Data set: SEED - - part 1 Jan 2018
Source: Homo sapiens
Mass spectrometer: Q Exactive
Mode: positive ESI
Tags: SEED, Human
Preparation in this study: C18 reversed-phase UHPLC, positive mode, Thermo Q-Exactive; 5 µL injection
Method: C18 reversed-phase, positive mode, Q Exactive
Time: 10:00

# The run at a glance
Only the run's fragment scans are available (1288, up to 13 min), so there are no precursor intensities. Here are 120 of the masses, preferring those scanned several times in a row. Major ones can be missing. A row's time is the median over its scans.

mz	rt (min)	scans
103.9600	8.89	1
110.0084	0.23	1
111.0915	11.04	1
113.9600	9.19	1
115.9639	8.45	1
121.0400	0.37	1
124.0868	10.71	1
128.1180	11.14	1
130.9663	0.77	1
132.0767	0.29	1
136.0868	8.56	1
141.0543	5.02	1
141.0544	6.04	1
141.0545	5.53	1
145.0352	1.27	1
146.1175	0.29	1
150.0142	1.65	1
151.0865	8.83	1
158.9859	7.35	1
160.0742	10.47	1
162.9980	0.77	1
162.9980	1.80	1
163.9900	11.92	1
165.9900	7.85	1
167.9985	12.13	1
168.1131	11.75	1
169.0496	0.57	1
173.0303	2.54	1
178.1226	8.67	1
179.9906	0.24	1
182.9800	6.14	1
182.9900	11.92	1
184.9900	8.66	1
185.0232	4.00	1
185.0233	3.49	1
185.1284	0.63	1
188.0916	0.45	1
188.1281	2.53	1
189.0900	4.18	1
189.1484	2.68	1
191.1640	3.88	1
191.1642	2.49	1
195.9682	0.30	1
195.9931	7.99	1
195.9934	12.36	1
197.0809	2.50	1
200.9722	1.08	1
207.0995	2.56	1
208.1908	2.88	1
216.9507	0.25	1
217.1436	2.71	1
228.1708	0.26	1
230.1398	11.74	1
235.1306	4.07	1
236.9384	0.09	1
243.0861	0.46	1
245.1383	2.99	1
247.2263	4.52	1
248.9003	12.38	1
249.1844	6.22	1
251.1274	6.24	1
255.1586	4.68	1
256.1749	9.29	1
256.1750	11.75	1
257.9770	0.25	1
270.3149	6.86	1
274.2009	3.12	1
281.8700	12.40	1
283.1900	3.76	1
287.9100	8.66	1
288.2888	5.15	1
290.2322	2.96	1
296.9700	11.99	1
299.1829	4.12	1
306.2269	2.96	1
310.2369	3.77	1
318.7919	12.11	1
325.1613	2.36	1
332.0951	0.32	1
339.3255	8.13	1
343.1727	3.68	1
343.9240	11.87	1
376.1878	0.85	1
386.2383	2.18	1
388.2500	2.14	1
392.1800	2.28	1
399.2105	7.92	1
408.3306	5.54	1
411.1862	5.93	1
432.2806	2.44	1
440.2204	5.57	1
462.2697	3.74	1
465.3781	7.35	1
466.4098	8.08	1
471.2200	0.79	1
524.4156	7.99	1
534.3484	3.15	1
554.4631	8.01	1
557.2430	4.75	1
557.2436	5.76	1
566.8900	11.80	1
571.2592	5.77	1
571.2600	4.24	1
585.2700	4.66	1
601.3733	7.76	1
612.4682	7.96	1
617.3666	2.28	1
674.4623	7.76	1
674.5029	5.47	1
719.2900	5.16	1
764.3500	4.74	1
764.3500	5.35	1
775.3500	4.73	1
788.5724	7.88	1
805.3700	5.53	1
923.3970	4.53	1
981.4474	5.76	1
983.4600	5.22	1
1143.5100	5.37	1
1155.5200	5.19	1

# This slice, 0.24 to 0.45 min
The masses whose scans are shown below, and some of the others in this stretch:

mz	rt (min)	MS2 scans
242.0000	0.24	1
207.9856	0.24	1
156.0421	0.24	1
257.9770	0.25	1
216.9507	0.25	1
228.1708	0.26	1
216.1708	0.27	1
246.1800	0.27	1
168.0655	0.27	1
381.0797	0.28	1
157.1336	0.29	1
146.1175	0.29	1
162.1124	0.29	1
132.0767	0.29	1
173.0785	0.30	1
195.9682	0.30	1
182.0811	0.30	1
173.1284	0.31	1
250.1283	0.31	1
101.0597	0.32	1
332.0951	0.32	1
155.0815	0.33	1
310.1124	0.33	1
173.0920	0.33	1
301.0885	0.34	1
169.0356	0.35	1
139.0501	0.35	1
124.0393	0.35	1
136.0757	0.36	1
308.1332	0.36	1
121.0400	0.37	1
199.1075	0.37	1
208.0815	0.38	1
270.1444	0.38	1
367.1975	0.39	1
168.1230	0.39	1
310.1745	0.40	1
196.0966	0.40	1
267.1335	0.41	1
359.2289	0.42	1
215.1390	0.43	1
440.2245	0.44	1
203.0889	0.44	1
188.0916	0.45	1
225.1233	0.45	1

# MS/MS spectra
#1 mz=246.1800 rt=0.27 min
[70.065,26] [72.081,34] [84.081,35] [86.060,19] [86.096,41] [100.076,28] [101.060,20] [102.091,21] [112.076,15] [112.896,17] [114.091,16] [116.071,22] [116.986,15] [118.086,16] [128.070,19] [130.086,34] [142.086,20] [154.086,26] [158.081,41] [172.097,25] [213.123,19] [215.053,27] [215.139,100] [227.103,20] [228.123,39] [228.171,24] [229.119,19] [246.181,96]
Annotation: Precursor loses CH5N to 215.139. Formula candidates: C11H24N3O3+, score 0.65. If right, neutral C11H23N3O3, [M+H]+. Assuming C11H24N3O3+: assigned ions: 228.171 C11H22N3O2+, 215.139 C10H19N2O3+, 172.097 C8H14NO3+, 158.081 C7H12NO3+, 154.086 C8H12NO2+, 142.086 C7H12NO2+, 130.086 C6H12NO2+, 128.070 C6H10NO2+, 118.086 C5H12NO2+, 116.071 C5H10NO2+, 114.091 C6H12NO+, 112.076 C6H10NO+, 102.091 C5H12NO+, 101.060 C5H9O2+, 100.076 C5H10NO+, 86.096 C5H12N+, 86.060 C4H8NO+, 84.081 C5H10N+, 72.081 C4H10N+, 70.065 C4H8N+. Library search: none.

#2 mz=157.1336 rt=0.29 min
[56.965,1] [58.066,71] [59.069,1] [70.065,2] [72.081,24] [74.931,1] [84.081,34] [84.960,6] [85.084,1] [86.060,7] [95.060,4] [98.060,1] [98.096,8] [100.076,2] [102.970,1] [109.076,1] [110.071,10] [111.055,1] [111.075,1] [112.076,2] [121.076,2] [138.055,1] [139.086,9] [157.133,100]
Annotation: Ion formula C8H17N2O+; adduct and structure open.
Peak assignments:
- 157.133 precursor
- 98.096 C6H12N+ loss of C2H5NO
- 95.060 C5H7N2+
- 86.060 C4H8NO+ loss of C4H9N
- 84.081 C5H10N+ loss of C3H7NO
- 72.081 C4H10N+ loss of C4H7NO
- 58.066 C3H8N+ loss of C5H9NO

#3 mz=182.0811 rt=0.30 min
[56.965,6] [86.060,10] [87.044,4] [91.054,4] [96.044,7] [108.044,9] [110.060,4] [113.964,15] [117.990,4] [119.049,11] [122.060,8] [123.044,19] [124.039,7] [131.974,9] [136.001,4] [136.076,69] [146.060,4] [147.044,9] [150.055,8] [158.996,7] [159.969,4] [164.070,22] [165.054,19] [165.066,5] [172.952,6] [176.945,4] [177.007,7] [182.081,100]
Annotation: Likely Tyrosine, NC(Cc1ccc(O)cc1)C(=O)O (C9H11NO3, [M+H]+).
Possible structures for C9H11NO3 [M+H]+ (probability):
- 0.74 Tyrosine, NC(Cc1ccc(O)cc1)C(=O)O
- 0.26 other
Peak assignments:
- 182.081 precursor
- 165.054 C9H9O3+ loss of NH3
- 164.070 C9H10NO2+ loss of H2O
- 150.055 C8H8NO2+ loss of CH4O
- 147.044 C9H7O2+ loss of H2O + NH3
- 146.060 C9H8NO+ loss of 2 H2O
- 136.076 C8H10NO+ tyrosine immonium
- 124.039 C6H6NO2+ loss of C3H6O
- 123.044 C7H7O2+ loss of C2H5NO
- 122.060 C7H8NO+ loss of C2H4O2
- 119.049 C8H7O+ loss of CH5NO2
- 110.060 C6H8NO+ loss of C3H4O2
- 108.044 C6H6NO+ loss of C3H6O2
- 96.044 C5H6NO+ loss of C4H6O2
- 91.054 C7H7+ benzyl/tropylium
- 87.044 C4H7O2+ loss of C5H5NO
- 86.060 C4H8NO+ loss of C5H4O2

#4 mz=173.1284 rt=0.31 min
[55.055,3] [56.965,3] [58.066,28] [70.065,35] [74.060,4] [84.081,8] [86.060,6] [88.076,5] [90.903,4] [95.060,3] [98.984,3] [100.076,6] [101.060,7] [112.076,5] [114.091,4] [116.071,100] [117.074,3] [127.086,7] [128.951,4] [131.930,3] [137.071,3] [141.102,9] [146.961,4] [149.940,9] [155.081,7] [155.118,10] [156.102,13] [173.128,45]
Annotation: C8H17N2O2+; most likely C8H16N2O2 as [M+H]+. No structure assigned.
Peak assignments:
- 173.128 precursor
- 156.102 C8H14NO2+ loss of NH3
- 155.118 C8H15N2O+ loss of H2O
- 141.102 C7H13N2O+ loss of CH4O
- 127.086 C6H11N2O+ loss of C2H6O
- 116.071 C5H10NO2+ loss of C3H7N
- 112.076 C6H10NO+ loss of C2H7NO
- 101.060 C5H9O2+ loss of C3H8N2
- 100.076 C5H10NO+ loss of C3H7NO
- 88.076 C4H10NO+ loss of C4H7NO
- 86.060 C4H8NO+ loss of C4H9NO
- 84.081 C5H10N+ loss of C3H7NO2
- 74.060 C3H8NO+ loss of C5H9NO
- 70.065 C4H8N+
- 58.066 C3H8N+

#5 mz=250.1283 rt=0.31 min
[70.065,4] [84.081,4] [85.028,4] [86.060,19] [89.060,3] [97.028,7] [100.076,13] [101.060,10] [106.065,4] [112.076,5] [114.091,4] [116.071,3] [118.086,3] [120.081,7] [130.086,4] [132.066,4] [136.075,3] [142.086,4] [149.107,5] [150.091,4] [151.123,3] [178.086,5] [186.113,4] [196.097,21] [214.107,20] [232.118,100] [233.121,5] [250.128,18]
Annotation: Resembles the [M+H]+ spectrum of a known compound (CC(CO)NC(C=O)C(O)C(O)C(O)CO, m/z 238.1285); the precursor differs by +C. 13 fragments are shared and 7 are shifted. Ion C10H20NO6+, neutral C10H19NO6. The scaffold is a hypothesis.
Peak assignments:
- 250.128 precursor
- 232.118 C10H18NO5+ loss of H2O
- 214.107 C10H16NO4+ loss of 2 H2O
- 196.097 C10H14NO3+ loss of 3 H2O
- 186.113 C9H16NO3+ loss of CH2O2 + H2O
- 178.086 C10H12NO2+
- 150.091 C9H12NO+
- 142.086 C7H12NO2+
- 136.075 C8H10NO+
- 130.086 C6H12NO2+
- 118.086 C5H12NO2+
- 116.071 C5H10NO2+
- 114.091 C6H12NO+
- 112.076 C6H10NO+
- 100.076 C5H10NO+
- 97.028 C5H5O2+
- 86.060 C4H8NO+
- 85.028 C4H5O2+
- 84.081 C5H10N+
- 70.065 C4H8N+

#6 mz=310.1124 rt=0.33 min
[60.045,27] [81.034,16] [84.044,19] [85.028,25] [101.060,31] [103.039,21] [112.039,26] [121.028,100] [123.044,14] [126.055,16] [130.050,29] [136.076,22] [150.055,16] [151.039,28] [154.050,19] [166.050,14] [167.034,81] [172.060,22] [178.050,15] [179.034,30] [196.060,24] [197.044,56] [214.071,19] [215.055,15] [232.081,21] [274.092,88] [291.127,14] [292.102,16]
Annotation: Tentatively N-acetylneuraminate, CC(=O)NC1C(O)CC(O)(C(=O)O)OC1C(O)C(O)CO (C11H19NO9, [M+H]+). Class: Organooxygen compounds.
Possible structures for C11H19NO9 [M+H]+ (probability):
- 0.66 N-acetylneuraminate, CC(=O)NC1C(O)CC(O)(C(=O)O)OC1C(O)C(O)CO
- 0.06 Aceneuramic acid, CC(=O)NC(C(O)CC(=O)C(=O)O)C(O)C(O)C(O)CO
- 0.28 other
Peak assignments:
- 292.102 C11H18NO8+ loss of H2O
- 274.092 C11H16NO7+ loss of 2 H2O
- 232.081 C9H14NO6+ loss of C2H6O3
- 215.055 C9H11O6+
- 214.071 C9H12NO5+
- 197.044 C9H9O5+
- 196.060 C9H10NO4+
- 179.034 C9H7O4+
- 178.050 C9H8NO3+
- 172.060 C7H10NO4+
- 167.034 C8H7O4+
- 166.050 C8H8NO3+
- 154.050 C7H8NO3+
- 151.039 C8H7O3+
- 150.055 C8H8NO2+
- 136.076 C8H10NO+
- 130.050 C5H8NO3+
- 126.055 C6H8NO2+
- 123.044 C7H7O2+
- 121.028 C7H5O2+
- 112.039 C5H6NO2+
- 103.039 C4H7O3+
- 101.060 C5H9O2+
- 85.028 C4H5O2+
- 84.044 C4H6NO+
- 81.034 C5H5O+
- 60.045 C2H6NO+

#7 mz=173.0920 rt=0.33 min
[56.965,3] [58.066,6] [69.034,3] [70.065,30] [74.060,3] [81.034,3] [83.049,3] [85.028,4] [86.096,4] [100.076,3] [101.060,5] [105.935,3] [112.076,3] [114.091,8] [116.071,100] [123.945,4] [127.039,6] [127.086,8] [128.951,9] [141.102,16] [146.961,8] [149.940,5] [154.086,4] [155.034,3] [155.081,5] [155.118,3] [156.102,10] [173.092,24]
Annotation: Likely Glycyl-L-proline, NCC(=O)N1CCCC1C(=O)O or a close isomer (C7H12N2O3, [M+H]+). Class: Carboxylic acids and derivatives. A better scan would help confirm this.
Peak assignments:
- 173.092 precursor
- 155.081 C7H11N2O2+ loss of H2O
- 127.086 C6H11N2O+ loss of CH2O2
- 127.039 C6H7O3+ loss of CH6N2
- 116.071 C5H10NO2+ loss of C2H3NO
- 114.091 C6H12NO+ loss of CHNO2
- 101.060 C5H9O2+ loss of C2H4N2O
- 85.028 C4H5O2+ loss of C3H8N2O
- 70.065 C4H8N+
- 58.066 C3H8N+

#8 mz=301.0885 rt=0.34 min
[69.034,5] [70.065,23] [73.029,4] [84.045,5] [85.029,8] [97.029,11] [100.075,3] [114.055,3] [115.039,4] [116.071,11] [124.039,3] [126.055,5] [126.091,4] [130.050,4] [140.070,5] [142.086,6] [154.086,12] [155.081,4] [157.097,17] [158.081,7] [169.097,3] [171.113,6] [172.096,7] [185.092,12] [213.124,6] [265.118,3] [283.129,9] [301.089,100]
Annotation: Fragments with one fitting formula: 115.039 C5H7O3+, 97.029 C5H5O2+, 85.029 C4H5O2+, 84.045 C4H6NO+, 73.029 C3H5O2+, 70.065 C4H8N+, 69.034 C4H5O+. Commonly read as 84.045 (glutamate or glutamine fragment), 70.065 (proline immonium), though other structures fit. No confident formula. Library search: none.

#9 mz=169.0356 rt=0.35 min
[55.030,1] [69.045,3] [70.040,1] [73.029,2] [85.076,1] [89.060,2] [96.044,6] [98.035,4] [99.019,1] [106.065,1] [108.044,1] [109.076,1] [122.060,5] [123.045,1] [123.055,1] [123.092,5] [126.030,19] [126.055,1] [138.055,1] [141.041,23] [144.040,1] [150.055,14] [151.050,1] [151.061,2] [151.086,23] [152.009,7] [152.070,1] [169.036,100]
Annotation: C5H5N4O3+; most likely C5H4N4O3 as [M+H]+. No structure assigned. A better scan would help confirm this.
Possible structures for C5H4N4O3 [M+H]+ (probability):
- 0.21 Uric acid, O=c1[nH]c(=O)c2[nH]c(O)nc2[nH]1
- 0.03 2,4-dihydro-1H-pyrazolo[4,3-d]pyrimidine-3,5,7-trione, O=c1[nH]c(=O)c2[nH][nH]c(=O)c2[nH]1
- 0.76 other
Peak assignments:
- 169.036 precursor
- 141.041 C4H5N4O2+ loss of CO
- 126.030 C4H4N3O2+ loss of HNCO
- 99.019 C3H3N2O2+ loss of C2H2N2O
- 98.035 C3H4N3O+ loss of C2HNO2
- 73.029 C3H5O2+ loss of C2N4O
- 69.045 C3H5N2+ loss of C2N2O3
- 55.030 C2H3N2+

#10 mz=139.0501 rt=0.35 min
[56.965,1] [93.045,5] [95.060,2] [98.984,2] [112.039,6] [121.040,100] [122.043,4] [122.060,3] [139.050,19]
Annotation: Likely Urocanic acid, O=C(O)C=Cc1cnc[nH]1 (C6H6N2O2, [M+H]+). Class: Azoles.
Possible structures for C6H6N2O2 [M+H]+ (probability):
- 0.88 Urocanic acid, O=C(O)C=Cc1cnc[nH]1
- 0.12 other
Peak assignments:
- 139.050 precursor
- 121.040 C6H5N2O+ loss of H2O
- 112.039 C5H6NO2+ loss of HCN
- 93.045 C5H5N2+ loss of CH2O2

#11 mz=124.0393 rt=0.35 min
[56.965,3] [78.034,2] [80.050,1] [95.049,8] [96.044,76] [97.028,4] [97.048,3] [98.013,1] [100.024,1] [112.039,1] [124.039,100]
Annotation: Ion formula C6H6NO2+; adduct and structure open.
Peak assignments:
- 124.039 precursor
- 97.028 C5H5O2+ loss of HCN
- 96.044 C5H6NO+ loss of CO

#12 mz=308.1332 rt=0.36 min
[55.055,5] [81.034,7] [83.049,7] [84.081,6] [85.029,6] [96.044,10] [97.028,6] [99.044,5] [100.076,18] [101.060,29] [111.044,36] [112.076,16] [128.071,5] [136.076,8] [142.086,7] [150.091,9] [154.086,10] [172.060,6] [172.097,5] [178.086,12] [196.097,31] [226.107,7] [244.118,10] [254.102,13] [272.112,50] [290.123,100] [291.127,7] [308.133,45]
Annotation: Ion formula probably C12H22NO8+. A better scan would help confirm this.
Peak assignments:
- 308.133 precursor
- 290.123 C12H20NO7+ loss of H2O
- 272.112 C12H18NO6+ loss of 2 H2O
- 254.102 C12H16NO5+ loss of 3 H2O
- 244.118 C11H18NO5+ loss of CH2O2 + H2O
- 226.107 C11H16NO4+
- 196.097 C10H14NO3+
- 178.086 C10H12NO2+
- 172.097 C8H14NO3+
- 172.060 C7H10NO4+
- 154.086 C8H12NO2+
- 150.091 C9H12NO+
- 142.086 C7H12NO2+
- 136.076 C8H10NO+
- 128.071 C6H10NO2+
- 112.076 C6H10NO+
- 111.044 C6H7O2+
- 101.060 C5H9O2+
- 100.076 C5H10NO+
- 99.044 C5H7O2+
- 97.028 C5H5O2+
- 96.044 C5H6NO+
- 85.029 C4H5O2+
- 84.081 C5H10N+
- 83.049 C5H7O+
- 81.034 C5H5O+
- 55.055 C4H7+

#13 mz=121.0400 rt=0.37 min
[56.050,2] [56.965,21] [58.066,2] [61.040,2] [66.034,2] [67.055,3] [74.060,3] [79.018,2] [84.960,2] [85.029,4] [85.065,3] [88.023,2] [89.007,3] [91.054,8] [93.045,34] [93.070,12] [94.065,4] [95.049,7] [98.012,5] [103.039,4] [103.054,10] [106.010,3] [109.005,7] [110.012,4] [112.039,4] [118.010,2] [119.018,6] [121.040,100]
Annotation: Ion formula C6H5N2O+; adduct and structure open.

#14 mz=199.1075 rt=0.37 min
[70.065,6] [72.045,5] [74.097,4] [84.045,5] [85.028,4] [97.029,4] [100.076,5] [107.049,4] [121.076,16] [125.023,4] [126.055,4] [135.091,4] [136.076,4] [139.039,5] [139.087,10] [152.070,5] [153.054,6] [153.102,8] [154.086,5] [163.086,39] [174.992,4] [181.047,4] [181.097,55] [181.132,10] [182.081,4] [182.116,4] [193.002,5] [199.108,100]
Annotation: Elutes with scan 3, and the two masses fit one molecule, C9H11NO3, as [M+H]+ there and [M+NH4]+ here. That would make the ion C9H15N2O3+.
Peak assignments:
- 199.108 precursor
- 182.081 C9H12NO3+ loss of NH3
- 181.097 C9H13N2O2+ loss of H2O
- 163.086 C9H11N2O+ loss of 2 H2O
- 154.086 C8H12NO2+ loss of CH3NO
- 153.102 C8H13N2O+ loss of CH2O2
- 153.054 C8H9O3+ loss of CH6N2
- 152.070 C8H10NO2+ loss of CH5NO
- 139.087 C7H11N2O+ loss of C2H4O2
- 139.039 C7H7O3+ loss of C2H8N2
- 136.076 C8H10NO+ loss of CH5NO2
- 135.091 C8H11N2+ loss of CH2O2 + H2O
- 126.055 C6H8NO2+ loss of C3H7NO
- 125.023 C6H5O3+ loss of C3H10N2
- 121.076 C7H9N2+ loss of C2H6O3
- 107.049 C7H7O+ loss of C2H8N2O2
- 100.076 C5H10NO+ loss of C4H5NO2
- 97.029 C5H5O2+
- 85.028 C4H5O2+
- 84.045 C4H6NO+
- 74.097 C4H12N+
- 72.045 C3H6NO+
- 70.065 C4H8N+

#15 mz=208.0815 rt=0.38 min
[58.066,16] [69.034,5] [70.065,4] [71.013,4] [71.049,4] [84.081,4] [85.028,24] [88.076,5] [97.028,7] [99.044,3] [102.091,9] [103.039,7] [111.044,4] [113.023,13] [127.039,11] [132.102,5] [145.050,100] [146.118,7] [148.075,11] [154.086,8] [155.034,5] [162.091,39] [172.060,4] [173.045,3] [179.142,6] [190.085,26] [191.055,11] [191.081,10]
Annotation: Ion formula C7H14NO6+; adduct and structure open.
Peak assignments:
- 191.055 C7H11O6+ loss of NH3
- 172.060 C7H10NO4+ loss of 2 H2O
- 155.034 C7H7O4+ loss of 2 H2O + NH3
- 145.050 C6H9O4+ loss of CH5NO2
- 127.039 C6H7O3+
- 113.023 C5H5O3+
- 111.044 C6H7O2+
- 103.039 C4H7O3+
- 97.028 C5H5O2+
- 85.028 C4H5O2+
- 71.013 C3H3O2+
- 69.034 C4H5O+

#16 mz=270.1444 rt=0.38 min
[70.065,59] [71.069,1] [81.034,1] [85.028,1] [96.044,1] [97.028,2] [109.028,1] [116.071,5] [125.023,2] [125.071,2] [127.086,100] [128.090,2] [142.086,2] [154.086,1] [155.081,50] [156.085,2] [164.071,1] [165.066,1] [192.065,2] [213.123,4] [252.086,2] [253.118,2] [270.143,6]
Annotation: Likely Gly-Pro-Pro, NCC(=O)N1CCCC1C(=O)N1CCCC1C(=O)O or a close isomer (C12H19N3O4, [M+H]+). Class: Polypeptides.
Peak assignments:
- 270.143 precursor
- 213.123 C10H17N2O3+ loss of C2H3NO
- 155.081 C7H11N2O2+
- 127.086 C6H11N2O+
- 116.071 C5H10NO2+
- 70.065 C4H8N+

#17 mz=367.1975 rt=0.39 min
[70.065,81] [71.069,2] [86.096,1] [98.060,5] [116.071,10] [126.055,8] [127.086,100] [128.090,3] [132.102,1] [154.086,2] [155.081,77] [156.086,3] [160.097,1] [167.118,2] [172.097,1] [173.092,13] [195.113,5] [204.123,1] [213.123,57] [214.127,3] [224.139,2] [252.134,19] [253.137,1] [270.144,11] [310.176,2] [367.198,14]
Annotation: [M+H]+ of C17H26N4O5; a weak lead is NCC(=O)N1CCCC1C(=O)N1CCCC1C(=O)N1CCCC1C(=O)O or something close to it. Class: Polypeptides.
Peak assignments:
- 367.198 precursor
- 270.144 C12H20N3O4+ loss of C5H7NO
- 252.134 C12H18N3O3+
- 213.123 C10H17N2O3+
- 195.113 C10H15N2O2+
- 173.092 C7H13N2O3+
- 155.081 C7H11N2O2+
- 127.086 C6H11N2O+
- 126.055 C6H8NO2+
- 116.071 C5H10NO2+
- 98.060 C5H8NO+
- 70.065 C4H8N+

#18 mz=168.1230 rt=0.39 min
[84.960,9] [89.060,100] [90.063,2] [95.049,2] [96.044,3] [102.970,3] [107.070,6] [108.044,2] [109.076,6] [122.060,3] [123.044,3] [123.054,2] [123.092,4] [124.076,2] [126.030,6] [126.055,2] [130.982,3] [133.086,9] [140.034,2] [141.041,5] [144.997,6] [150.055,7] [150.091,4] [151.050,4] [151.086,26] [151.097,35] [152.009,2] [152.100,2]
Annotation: Tentatively Triethylene glycol, OCCOCCOCCO (C6H14O4, [M+NH4]+).
Possible structures for C6H14O4 [M+NH4]+ (probability):
- 0.52 Triethylene glycol, OCCOCCOCCO
- 0.03 1-[1-(1-hydroxyethoxy)ethoxy]ethanol, CC(O)OC(C)OC(C)O
- 0.45 other
Peak assignments:
- 151.097 C6H15O4+ loss of NH3
- 133.086 C6H13O3+ loss of H2O + NH3
- 107.070 C4H11O3+ loss of C2H7NO
- 89.060 C4H9O2+

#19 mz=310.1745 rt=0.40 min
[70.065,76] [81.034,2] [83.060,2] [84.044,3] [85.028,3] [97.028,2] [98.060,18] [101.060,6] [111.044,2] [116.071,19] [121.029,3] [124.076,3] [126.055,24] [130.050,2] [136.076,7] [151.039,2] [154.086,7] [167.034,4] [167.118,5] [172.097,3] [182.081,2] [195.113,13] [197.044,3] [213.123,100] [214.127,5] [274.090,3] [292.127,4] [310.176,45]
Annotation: Likely Pro-Pro-Pro, O=C(O)C1CCCN1C(=O)C1CCCN1C(=O)C1CCCN1 or a close isomer (C15H23N3O4, [M+H]+). Class: Polypeptides.
Peak assignments:
- 310.176 precursor
- 213.123 C10H17N2O3+ loss of C5H7NO
- 195.113 C10H15N2O2+
- 167.118 C9H15N2O+
- 154.086 C8H12NO2+
- 136.076 C8H10NO+
- 126.055 C6H8NO2+
- 116.071 C5H10NO2+
- 101.060 C5H9O2+
- 98.060 C5H8NO+
- 70.065 C4H8N+

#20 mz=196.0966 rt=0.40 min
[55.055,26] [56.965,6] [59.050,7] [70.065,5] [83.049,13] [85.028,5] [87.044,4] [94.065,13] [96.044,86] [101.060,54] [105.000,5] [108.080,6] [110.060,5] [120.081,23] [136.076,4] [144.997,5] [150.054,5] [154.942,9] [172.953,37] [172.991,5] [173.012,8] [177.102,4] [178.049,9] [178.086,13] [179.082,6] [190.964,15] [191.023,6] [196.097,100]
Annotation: Ion formula C10H14NO3+; adduct and structure open.
Peak assignments:
- 196.097 precursor
- 178.086 C10H12NO2+ loss of H2O
- 150.054 C8H8NO2+ loss of C2H6O
- 136.076 C8H10NO+ loss of C2H4O2
- 120.081 C8H10N+ loss of C2H4O3
- 110.060 C6H8NO+ loss of C4H6O2
- 108.080 C7H10N+ loss of C3H4O3
- 101.060 C5H9O2+ loss of C5H5NO
- 96.044 C5H6NO+
- 94.065 C6H8N+
- 87.044 C4H7O2+
- 85.028 C4H5O2+
- 83.049 C5H7O+
- 70.065 C4H8N+
- 59.050 C3H7O+
- 55.055 C4H7+

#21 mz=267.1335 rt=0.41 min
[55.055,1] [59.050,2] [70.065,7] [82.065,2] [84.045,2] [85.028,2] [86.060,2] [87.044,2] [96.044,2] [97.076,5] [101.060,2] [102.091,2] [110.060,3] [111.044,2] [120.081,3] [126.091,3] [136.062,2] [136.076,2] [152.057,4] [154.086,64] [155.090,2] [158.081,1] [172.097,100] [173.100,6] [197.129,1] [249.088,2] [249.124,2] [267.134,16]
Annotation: C13H19N2O4+; most likely C13H18N2O4 as [M+H]+. No structure assigned. A better scan would help confirm this.
Peak assignments:
- 267.134 precursor
- 172.097 C8H14NO3+ loss of C5H5NO
- 154.086 C8H12NO2+
- 97.076 C5H9N2+
- 70.065 C4H8N+

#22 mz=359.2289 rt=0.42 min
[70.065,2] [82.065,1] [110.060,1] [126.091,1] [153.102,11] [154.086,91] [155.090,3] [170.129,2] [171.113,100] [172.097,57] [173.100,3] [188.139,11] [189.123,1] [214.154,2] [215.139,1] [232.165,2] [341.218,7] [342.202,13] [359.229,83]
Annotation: C16H31N4O5+; most likely C16H30N4O5 as [M+H]+. No structure assigned.
Peak assignments:
- 359.229 precursor
- 342.202 C16H28N3O5+ loss of NH3
- 341.218 C16H29N4O4+ loss of H2O
- 188.139 C8H18N3O2+
- 172.097 C8H14NO3+
- 171.113 C8H15N2O2+
- 154.086 C8H12NO2+
- 153.102 C8H13N2O+

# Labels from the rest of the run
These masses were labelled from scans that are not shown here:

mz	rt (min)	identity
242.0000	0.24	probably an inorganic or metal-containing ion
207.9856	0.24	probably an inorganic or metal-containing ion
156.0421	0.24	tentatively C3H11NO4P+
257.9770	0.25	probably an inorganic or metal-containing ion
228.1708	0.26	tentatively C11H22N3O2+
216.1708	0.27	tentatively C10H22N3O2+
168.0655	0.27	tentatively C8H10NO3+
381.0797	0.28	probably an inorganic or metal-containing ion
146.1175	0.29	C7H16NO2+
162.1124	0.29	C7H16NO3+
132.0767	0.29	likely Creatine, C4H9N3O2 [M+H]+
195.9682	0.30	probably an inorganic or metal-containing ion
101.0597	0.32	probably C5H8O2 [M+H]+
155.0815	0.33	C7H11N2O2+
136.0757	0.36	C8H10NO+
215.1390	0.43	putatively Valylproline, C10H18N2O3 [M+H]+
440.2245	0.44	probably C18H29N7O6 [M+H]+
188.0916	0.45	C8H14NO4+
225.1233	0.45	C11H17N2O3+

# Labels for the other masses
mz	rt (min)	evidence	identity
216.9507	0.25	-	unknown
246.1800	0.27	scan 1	unknown
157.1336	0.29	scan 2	C8H17N2O+
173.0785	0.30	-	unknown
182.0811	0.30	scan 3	likely Tyrosine, C9H11NO3 [M+H]+
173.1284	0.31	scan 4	probably C8H16N2O2 [M+H]+
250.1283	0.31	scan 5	probably C10H19NO6 [M+H]+
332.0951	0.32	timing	probably [M+Na]+ of the molecule that gives 310.1124 (tentatively N-acetylneuraminate)
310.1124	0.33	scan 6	tentatively N-acetylneuraminate, C11H19NO9 [M+H]+
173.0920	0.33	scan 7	likely Glycyl-L-proline or an isomer, C7H12N2O3 [M+H]+
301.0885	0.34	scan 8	unknown
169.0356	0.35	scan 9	probably C5H4N4O3 [M+H]+
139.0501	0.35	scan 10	likely Urocanic acid, C6H6N2O2 [M+H]+
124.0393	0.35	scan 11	C6H6NO2+
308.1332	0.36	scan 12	tentatively C12H22NO8+
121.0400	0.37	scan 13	probably C6H5N2O+
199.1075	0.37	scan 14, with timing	probably [M+NH4]+ of the molecule that gives 182.0811 (likely Tyrosine)
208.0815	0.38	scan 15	C7H14NO6+
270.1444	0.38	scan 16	likely Gly-Pro-Pro or an isomer, C12H19N3O4 [M+H]+
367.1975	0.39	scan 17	tentatively NCC(=O)N1CCCC1C(=O)N1CCCC1C(=O)N1CCCC1C(=O)O or an isomer, C17H26N4O5 [M+H]+
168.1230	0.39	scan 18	tentatively Triethylene glycol, C6H14O4 [M+NH4]+, usually a lab contaminant
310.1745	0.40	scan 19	likely Pro-Pro-Pro or an isomer, C15H23N3O4 [M+H]+
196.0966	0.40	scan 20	C10H14NO3+
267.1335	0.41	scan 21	probably C13H18N2O4 [M+H]+
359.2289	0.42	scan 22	probably C16H30N4O5 [M+H]+
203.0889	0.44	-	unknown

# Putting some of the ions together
- At 0.30 min, 2 masses probably come from one molecule, likely Tyrosine (C9H11NO3): 182.0811 [M+H]+ and 199.1075 [M+NH4]+.
- At 0.33 min, 2 masses probably come from one molecule, tentatively N-acetylneuraminate (C11H19NO9): 310.1124 [M+H]+ and 332.0951 [M+Na]+.